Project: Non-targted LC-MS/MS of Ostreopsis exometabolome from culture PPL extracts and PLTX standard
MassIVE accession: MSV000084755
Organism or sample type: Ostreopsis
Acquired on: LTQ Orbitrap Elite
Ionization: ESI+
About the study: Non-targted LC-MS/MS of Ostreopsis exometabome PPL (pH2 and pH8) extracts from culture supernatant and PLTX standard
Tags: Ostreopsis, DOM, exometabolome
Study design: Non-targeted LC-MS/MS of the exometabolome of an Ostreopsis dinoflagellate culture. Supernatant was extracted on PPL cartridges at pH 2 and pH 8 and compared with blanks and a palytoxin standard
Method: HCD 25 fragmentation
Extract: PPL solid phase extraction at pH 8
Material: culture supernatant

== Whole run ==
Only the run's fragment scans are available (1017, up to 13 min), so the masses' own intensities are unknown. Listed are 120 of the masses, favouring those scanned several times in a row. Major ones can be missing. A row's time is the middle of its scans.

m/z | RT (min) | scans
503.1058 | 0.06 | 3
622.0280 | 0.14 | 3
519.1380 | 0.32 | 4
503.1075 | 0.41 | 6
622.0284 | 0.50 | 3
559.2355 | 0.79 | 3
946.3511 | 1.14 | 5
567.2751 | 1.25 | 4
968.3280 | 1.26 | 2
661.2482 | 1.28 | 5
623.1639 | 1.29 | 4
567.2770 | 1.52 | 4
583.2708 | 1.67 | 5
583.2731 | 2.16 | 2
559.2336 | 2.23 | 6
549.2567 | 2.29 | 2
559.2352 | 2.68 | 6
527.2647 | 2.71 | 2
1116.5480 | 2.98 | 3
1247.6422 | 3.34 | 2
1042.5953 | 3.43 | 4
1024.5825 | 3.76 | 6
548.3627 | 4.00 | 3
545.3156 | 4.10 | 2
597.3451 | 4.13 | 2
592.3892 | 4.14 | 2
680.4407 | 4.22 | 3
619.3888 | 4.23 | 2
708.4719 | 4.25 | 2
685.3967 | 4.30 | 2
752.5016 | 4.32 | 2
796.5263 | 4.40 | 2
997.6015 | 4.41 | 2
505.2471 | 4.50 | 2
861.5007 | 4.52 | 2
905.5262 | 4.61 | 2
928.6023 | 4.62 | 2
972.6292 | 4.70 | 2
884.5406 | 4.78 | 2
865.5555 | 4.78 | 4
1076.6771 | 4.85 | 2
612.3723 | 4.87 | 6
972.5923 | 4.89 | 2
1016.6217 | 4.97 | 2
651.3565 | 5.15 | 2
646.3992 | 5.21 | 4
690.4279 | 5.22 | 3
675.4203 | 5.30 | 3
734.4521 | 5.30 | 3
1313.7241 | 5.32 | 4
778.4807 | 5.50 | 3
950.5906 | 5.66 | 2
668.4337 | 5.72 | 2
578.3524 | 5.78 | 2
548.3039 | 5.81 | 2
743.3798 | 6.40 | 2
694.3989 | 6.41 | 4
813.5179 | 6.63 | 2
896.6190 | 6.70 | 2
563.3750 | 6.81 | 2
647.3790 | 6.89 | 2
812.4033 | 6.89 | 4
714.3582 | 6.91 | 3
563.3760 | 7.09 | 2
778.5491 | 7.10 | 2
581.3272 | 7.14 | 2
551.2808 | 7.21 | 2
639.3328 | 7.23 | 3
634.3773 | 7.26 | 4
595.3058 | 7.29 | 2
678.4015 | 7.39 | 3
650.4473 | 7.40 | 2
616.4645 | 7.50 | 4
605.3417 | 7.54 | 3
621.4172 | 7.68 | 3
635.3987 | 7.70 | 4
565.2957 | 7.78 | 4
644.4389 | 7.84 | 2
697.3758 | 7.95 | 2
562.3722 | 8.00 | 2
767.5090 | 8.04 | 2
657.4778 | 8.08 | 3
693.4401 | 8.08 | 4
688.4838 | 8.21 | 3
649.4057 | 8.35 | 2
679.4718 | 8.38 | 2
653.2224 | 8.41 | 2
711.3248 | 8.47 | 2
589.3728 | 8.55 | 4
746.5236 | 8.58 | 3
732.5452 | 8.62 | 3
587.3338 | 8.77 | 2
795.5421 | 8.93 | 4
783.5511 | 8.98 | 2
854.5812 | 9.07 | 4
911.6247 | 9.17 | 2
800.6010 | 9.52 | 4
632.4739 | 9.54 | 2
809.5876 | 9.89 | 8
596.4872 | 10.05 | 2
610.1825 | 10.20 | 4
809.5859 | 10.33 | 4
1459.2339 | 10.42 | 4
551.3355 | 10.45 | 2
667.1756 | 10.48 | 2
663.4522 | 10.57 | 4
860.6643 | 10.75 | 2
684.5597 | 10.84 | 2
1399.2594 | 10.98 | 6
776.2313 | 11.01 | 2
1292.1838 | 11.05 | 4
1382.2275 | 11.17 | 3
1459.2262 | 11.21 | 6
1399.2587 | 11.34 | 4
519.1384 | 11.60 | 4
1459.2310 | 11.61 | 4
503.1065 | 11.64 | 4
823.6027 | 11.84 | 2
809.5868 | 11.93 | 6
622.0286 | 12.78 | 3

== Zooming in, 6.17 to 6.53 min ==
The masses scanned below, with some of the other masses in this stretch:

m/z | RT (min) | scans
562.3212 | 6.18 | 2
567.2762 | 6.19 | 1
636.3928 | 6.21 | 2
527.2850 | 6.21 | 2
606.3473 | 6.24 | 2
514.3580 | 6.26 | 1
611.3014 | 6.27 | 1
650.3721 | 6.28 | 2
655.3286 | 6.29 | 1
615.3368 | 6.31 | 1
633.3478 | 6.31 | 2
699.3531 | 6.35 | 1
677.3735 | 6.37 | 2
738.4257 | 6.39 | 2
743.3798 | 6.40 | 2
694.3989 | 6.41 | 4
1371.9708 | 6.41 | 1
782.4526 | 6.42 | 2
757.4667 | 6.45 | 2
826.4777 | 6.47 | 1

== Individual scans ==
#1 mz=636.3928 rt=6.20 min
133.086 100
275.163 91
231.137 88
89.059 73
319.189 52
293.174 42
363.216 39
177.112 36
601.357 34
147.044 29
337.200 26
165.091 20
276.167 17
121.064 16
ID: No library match. Formula: undetermined. Precursor loses H2O + NH3 to 601.357. Fragments with one fitting formula: 89.059 C4H9O2+. Commonly read as 89.059 (polyethylene glycol unit), though other structures fit.

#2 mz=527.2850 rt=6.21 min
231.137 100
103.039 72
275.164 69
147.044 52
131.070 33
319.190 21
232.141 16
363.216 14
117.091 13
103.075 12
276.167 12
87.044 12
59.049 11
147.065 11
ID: Best ion formula, uncertain: C27H43O10+.
Assigned peaks:
59.049 = C3H7O+
87.044 = C4H7O2+
103.039 = C4H7O3+
103.075 = C5H11O2+
117.091 = C6H13O2+
131.070 = C6H11O3+
147.044 = C9H7O2+
147.065 = C6H11O4+
231.137 = C15H19O2+
275.164 = C17H23O3+
319.190 = C19H27O4+
363.216 = C21H31O5+

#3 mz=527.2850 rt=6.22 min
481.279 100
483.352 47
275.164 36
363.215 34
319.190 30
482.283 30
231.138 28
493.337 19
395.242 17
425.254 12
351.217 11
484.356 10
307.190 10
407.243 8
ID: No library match. Formula: undetermined. Precursor loses CH2O2 to 481.279, C5H8O4 to 395.242.

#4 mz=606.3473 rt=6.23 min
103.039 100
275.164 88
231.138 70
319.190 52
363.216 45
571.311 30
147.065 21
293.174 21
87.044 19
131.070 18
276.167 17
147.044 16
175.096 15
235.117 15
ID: C29H52NO12+; most likely C29H48O12 as [M+NH4]+. No structure assigned.
Assigned peaks:
87.044 = C4H7O2+
103.039 = C4H7O3+
131.070 = C6H11O3+
147.044 = C9H7O2+
147.065 = C6H11O4+
175.096 = C8H15O4+
231.138 = C15H19O2+
235.117 = C10H19O6+
275.164 = C17H23O3+
293.174 = C17H25O4+
319.190 = C19H27O4+
571.311 = C29H47O11+

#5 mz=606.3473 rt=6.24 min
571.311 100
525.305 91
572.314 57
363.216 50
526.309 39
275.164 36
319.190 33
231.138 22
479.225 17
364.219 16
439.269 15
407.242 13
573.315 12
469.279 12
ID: C29H52NO12+; most likely C29H48O12 as [M+NH4]+. No structure assigned. This scan alone may not settle the call.
Assigned peaks:
231.138 = C15H19O2+
275.164 = C17H23O3+
319.190 = C19H27O4+
439.269 = C24H39O7+
469.279 = C25H41O8+
525.305 = C28H45O9+
571.311 = C29H47O11+

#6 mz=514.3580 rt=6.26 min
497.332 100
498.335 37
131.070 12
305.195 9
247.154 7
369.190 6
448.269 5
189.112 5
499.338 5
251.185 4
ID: C24H52NO10+; most likely C24H48O10 as [M+NH4]+. No structure assigned. Likely class: Organooxygen compounds. This scan alone may not settle the call.
Chance of each structure for C24H48O10 [M+NH4]+:
CC(O)COC(C)COC(C)COC(C)COC(C)COC(C)COC(C)COC(C)C(=O)O (in silico) 10%
CC(O)COC(C)COC(C)COC(C)COC(C)COC(C)COC(C)COCCC(=O)O 8%
CC(O)COC(C)COC(C)COC(C)C(=O)OC(C)COC(C)COC(C)COC(C)CO 4%
not listed 78%
Assigned peaks:
131.070 = C6H11O3+
189.112 = C9H17O4+
247.154 = C12H23O5+
251.185 = C12H27O5+
497.332 = C24H49O10+

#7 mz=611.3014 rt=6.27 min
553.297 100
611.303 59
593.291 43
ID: Comes out with scan 4, and together they fit one molecule, C29H48O12, as [M+NH4]+ there and [M+Na]+ here. The ion is then C29H48NaO12+.
Assigned peaks:
593.291 = C29H46NaO11+
611.303 = precursor

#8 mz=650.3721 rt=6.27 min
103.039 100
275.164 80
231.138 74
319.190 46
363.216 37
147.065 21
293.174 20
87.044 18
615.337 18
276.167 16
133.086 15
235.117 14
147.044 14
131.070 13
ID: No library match. Formula: undetermined. Fragments with one fitting formula: 131.070 C6H11O3+, 103.039 C4H7O3+, 87.044 C4H7O2+.

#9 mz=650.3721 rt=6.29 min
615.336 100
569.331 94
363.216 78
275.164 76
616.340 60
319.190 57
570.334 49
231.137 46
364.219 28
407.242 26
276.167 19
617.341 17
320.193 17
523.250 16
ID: C31H56NO13+; most likely C31H52O13 as [M+NH4]+. No structure assigned. This ion alone may not settle the call.
Assigned peaks:
231.137 = C15H19O2+
275.164 = C17H23O3+
319.190 = C19H27O4+
569.331 = C30H49O10+
615.336 = C31H51O12+

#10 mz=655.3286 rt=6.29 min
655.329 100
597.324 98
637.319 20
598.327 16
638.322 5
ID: Comes out with scan 9, and the two masses fit one molecule, C31H52O13, as [M+NH4]+ there and [M+Na]+ here. The ion is then C31H52NaO13+.
Assigned peaks:
637.319 = C31H50NaO12+
655.329 = precursor

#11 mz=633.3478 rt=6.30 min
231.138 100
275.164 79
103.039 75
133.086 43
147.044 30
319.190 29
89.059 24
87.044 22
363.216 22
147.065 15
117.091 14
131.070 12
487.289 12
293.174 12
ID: C31H53O13+; most likely C31H52O13 as [M+H]+. No structure assigned.
Assigned peaks:
87.044 = C4H7O2+
89.059 = C4H9O2+
103.039 = C4H7O3+
117.091 = C6H13O2+
131.070 = C6H11O3+
147.044 = C9H7O2+
147.065 = C6H11O4+
231.138 = C15H19O2+
275.164 = C17H23O3+
293.174 = C17H25O4+
319.190 = C19H27O4+
363.216 = C21H31O5+
487.289 = C25H43O9+

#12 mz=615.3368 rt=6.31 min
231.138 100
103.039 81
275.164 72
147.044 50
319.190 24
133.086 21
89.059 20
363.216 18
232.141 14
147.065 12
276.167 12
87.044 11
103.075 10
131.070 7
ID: Appears at about the same time as scan 9, and the two masses fit one molecule, C31H52O13, as [M+NH4]+ there and [M+H-H2O]+ here. So this ion is probably C31H51O12+.
Assigned peaks:
87.044 = C4H7O2+
89.059 = C4H9O2+
103.039 = C4H7O3+
103.075 = C5H11O2+
131.070 = C6H11O3+
147.044 = C9H7O2+
147.065 = C6H11O4+
231.138 = C15H19O2+
275.164 = C17H23O3+
319.190 = C19H27O4+
363.216 = C21H31O5+

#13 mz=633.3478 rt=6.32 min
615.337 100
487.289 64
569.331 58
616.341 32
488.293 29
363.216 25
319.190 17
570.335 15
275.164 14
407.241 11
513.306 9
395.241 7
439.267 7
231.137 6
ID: C31H53O13+; most likely C31H52O13 as [M+H]+. No structure assigned. This scan alone may not settle the call.
Assigned peaks:
231.137 = C15H19O2+
275.164 = C17H23O3+
319.190 = C19H27O4+
363.216 = C21H31O5+
395.241 = C22H35O6+
407.241 = C23H35O6+
439.267 = C24H39O7+
487.289 = C25H43O9+
513.306 = C27H45O9+
569.331 = C30H49O10+
615.337 = C31H51O12+

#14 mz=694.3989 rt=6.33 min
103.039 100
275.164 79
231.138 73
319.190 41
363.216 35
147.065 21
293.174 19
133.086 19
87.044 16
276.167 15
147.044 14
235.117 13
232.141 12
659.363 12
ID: C33H60NO14+; most likely C33H56O14 as [M+NH4]+. No structure assigned. This scan alone may not settle the call.
Assigned peaks:
87.044 = C4H7O2+
103.039 = C4H7O3+
147.044 = C9H7O2+
147.065 = C6H11O4+
231.138 = C15H19O2+
235.117 = C10H19O6+
275.164 = C17H23O3+
293.174 = C17H25O4+
319.190 = C19H27O4+
363.216 = C21H31O5+
659.363 = C33H55O13+

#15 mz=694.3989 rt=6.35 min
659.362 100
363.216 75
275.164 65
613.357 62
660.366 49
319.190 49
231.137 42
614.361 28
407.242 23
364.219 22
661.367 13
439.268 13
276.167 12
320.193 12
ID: C33H60NO14+; most likely C33H56O14 as [M+NH4]+. No structure assigned. This scan alone may not settle the call.
Assigned peaks:
231.137 = C15H19O2+
275.164 = C17H23O3+
319.190 = C19H27O4+
363.216 = C21H31O5+
439.268 = C24H39O7+
613.357 = C32H53O11+
659.362 = C33H55O13+

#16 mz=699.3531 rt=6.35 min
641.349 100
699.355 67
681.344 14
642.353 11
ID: Comes out with scan 14, and together they fit one molecule, C33H56O14, as [M+NH4]+ there and [M+Na]+ here. Going by this scan only: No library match. Candidate ion formulas, none certain: C43H47N4O5+, score 0.13.

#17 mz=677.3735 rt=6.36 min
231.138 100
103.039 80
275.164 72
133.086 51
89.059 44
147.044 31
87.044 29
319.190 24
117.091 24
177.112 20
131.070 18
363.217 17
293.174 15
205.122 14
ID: Elutes with scan 14, and together they fit one molecule, C33H56O14, as [M+NH4]+ there and [M+H]+ here. The ion is then C33H57O14+.
Assigned peaks:
87.044 = C4H7O2+
89.059 = C4H9O2+
103.039 = C4H7O3+
117.091 = C6H13O2+
131.070 = C6H11O3+
147.044 = C9H7O2+
177.112 = C8H17O4+
205.122 = C13H17O2+
231.138 = C15H19O2+
275.164 = C17H23O3+
293.174 = C17H25O4+
319.190 = C19H27O4+
363.217 = C21H31O5+

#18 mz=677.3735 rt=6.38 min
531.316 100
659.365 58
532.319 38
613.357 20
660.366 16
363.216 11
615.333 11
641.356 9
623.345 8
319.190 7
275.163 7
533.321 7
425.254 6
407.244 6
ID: Elutes with scan 14, and together they fit one molecule, C33H56O14, as [M+NH4]+ there and [M+H]+ here. Going by this scan only: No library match. Candidate ion formulas, none certain: C34H53N4O10+, score 0.10. Precursor loses CH2O2 + H2O to 613.357, C6H10O4 to 531.316.

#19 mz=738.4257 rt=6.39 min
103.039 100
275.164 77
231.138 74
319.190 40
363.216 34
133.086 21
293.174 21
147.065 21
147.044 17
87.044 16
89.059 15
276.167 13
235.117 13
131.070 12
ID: C35H64NO15+; most likely C35H60O15 as [M+NH4]+. No structure assigned.
Assigned peaks:
87.044 = C4H7O2+
89.059 = C4H9O2+
103.039 = C4H7O3+
131.070 = C6H11O3+
147.044 = C9H7O2+
147.065 = C6H11O4+
231.138 = C15H19O2+
235.117 = C10H19O6+
275.164 = C17H23O3+
293.174 = C17H25O4+
319.190 = C19H27O4+
363.216 = C21H31O5+

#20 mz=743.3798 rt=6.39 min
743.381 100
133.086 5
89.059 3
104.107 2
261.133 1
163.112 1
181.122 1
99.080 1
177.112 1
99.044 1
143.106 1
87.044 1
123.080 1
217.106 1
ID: Comes out with scan 19, and the two masses fit one molecule, C35H60O15, as [M+NH4]+ there and [M+Na]+ here. The ion is then C35H60NaO15+.
Assigned peaks:
87.044 = C4H7O2+
89.059 = C4H9O2+
99.044 = C5H7O2+
99.080 = C6H11O+
123.080 = C8H11O+
143.106 = C8H15O2+
163.112 = C11H15O+
177.112 = C8H17O4+
181.122 = C11H17O2+
217.106 = C10H17O5+
261.133 = C12H21O6+
743.381 = precursor

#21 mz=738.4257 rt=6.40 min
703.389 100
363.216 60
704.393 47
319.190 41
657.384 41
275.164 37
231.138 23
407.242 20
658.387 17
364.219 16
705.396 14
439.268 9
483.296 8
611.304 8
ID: C35H64NO15+; most likely C35H60O15 as [M+NH4]+. No structure assigned. This scan alone may not settle the call.
Assigned peaks:
231.138 = C15H19O2+
275.164 = C17H23O3+
319.190 = C19H27O4+
363.216 = C21H31O5+
439.268 = C24H39O7+
483.296 = C26H43O8+
657.384 = C34H57O12+
703.389 = C35H59O14+

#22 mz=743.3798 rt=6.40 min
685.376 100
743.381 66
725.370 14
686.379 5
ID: Comes out with scan 19, and the two masses fit one molecule, C35H60O15, as [M+NH4]+ there and [M+Na]+ here. So this ion is probably C35H60NaO15+.
Assigned peaks:
725.370 = C35H58NaO14+
743.381 = precursor

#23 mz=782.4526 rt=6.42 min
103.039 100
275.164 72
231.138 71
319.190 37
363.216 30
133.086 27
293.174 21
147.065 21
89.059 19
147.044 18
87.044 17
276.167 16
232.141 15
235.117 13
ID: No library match. Formula: undetermined. Fragments with one fitting formula: 103.039 C4H7O3+, 89.059 C4H9O2+, 87.044 C4H7O2+. Commonly read as 89.059 (polyethylene glycol unit), though other structures fit.

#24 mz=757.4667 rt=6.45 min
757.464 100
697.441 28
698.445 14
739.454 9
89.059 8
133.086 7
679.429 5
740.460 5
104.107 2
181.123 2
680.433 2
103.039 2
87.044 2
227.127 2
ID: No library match. Formula: undetermined. Precursor loses H2O to 739.454. Fragments with one fitting formula: 104.107 C5H14NO+, 103.039 C4H7O3+, 89.059 C4H9O2+, 87.044 C4H7O2+. Commonly read as 89.059 (polyethylene glycol unit), though other structures fit.

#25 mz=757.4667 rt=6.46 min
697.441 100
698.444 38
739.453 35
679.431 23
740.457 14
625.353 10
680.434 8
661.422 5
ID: Formula C49H58F2N4O ([M+H]+), rings plus double bonds: 22. No structure assigned.
Assigned peaks:
739.453 = C49H57F2N4+

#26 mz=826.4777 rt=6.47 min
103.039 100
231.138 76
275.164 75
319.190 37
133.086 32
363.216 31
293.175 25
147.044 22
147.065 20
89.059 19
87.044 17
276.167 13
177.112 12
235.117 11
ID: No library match. Formula: undetermined. Fragments with one fitting formula: 103.039 C4H7O3+, 89.059 C4H9O2+, 87.044 C4H7O2+. Commonly read as 89.059 (polyethylene glycol unit), though other structures fit.

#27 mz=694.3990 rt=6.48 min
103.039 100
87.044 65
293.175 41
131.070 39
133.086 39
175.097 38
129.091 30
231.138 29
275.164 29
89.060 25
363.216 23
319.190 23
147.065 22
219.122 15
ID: C33H60NO14+; most likely C33H56O14 as [M+NH4]+. No structure assigned.
Assigned peaks:
87.044 = C4H7O2+
89.060 = C4H9O2+
103.039 = C4H7O3+
129.091 = C7H13O2+
131.070 = C6H11O3+
147.065 = C6H11O4+
175.097 = C8H15O4+
219.122 = C10H19O5+
231.138 = C15H19O2+
275.164 = C17H23O3+
293.175 = C17H25O4+
319.190 = C19H27O4+
363.216 = C21H31O5+

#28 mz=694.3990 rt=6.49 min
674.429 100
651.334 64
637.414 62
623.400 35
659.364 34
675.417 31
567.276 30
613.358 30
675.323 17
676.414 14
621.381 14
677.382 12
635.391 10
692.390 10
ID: The ion is C33H60NO14+. This scan alone may not settle the call. Much of the strong signal is not assigned to this ion.

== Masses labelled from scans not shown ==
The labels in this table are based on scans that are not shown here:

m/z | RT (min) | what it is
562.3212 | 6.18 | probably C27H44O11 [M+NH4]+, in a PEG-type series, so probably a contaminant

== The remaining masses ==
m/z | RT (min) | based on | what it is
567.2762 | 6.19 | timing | probably [M+Na]+ of the molecule that gives 562.3212 (C27H44O11), in a PEG-type series, so probably a contaminant
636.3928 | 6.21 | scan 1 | unassigned
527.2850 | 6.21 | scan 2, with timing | probably [M+H-H2O]+ of the molecule that gives 562.3212 (C27H44O11), in a PEG-type series, so probably a contaminant
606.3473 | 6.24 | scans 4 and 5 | probably C29H48O12 [M+NH4]+, in a PEG-type series, so probably a contaminant
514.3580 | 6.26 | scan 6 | probably C24H48O10 [M+NH4]+
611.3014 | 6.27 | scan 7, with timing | probably [M+Na]+ of the molecule that gives 606.3473 (C29H48O12), in a PEG-type series, so probably a contaminant
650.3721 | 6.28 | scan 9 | probably C31H52O13 [M+NH4]+, in a PEG-type series, so probably a contaminant
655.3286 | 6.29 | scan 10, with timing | probably [M+Na]+ of the molecule that gives 633.3478 (C31H52O13)
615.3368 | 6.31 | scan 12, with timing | probably [M+H-H2O]+ of the molecule that gives 633.3478 (C31H52O13)
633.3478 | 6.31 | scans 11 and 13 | probably C31H52O13 [M+H]+
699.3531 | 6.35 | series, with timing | probably [M+Na]+ of the molecule that gives 694.3989 (C33H56O14), in a PEG-type series, so probably a contaminant
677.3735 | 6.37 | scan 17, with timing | probably [M+H]+ of the molecule that gives 694.3989 (C33H56O14), in a PEG-type series, so probably a contaminant
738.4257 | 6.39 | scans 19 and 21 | probably C35H60O15 [M+NH4]+, in a PEG-type series, so probably a contaminant
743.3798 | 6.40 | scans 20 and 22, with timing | probably [M+Na]+ of the molecule that gives 738.4257 (C35H60O15), in a PEG-type series, so probably a contaminant
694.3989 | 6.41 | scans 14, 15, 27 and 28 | probably C33H56O14 [M+NH4]+, in a PEG-type series, so probably a contaminant
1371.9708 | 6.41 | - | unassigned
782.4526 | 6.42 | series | probably a PEG-type polymer or detergent, in a series with steps of C2H4O
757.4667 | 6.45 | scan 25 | probably C49H58F2N4O [M+H]+
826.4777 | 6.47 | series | probably a PEG-type polymer or detergent, in a series with steps of C2H4O

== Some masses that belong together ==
- At 6.18 min, 3 masses probably come from one molecule, C27H44O11, in a PEG-type series, so probably a contaminant: 562.3212 [M+NH4]+, 567.2762 [M+Na]+ and 527.2850 [M+H-H2O]+.
- At 6.24 min, 2 masses probably come from one molecule, C29H48O12, in a PEG-type series, so probably a contaminant: 606.3473 [M+NH4]+ and 611.3014 [M+Na]+.
- At 6.31 min, 3 masses probably come from one molecule, C31H52O13: 633.3478 [M+H]+, 655.3286 [M+Na]+ and 615.3368 [M+H-H2O]+.
- At 6.39 min, 2 masses probably come from one molecule, C35H60O15, in a PEG-type series, so probably a contaminant: 738.4257 [M+NH4]+ and 743.3798 [M+Na]+.
- At 6.41 min, 3 masses probably come from one molecule, C33H56O14, in a PEG-type series, so probably a contaminant: 694.3989 [M+NH4]+, 677.3735 [M+H]+ and 699.3531 [M+Na]+.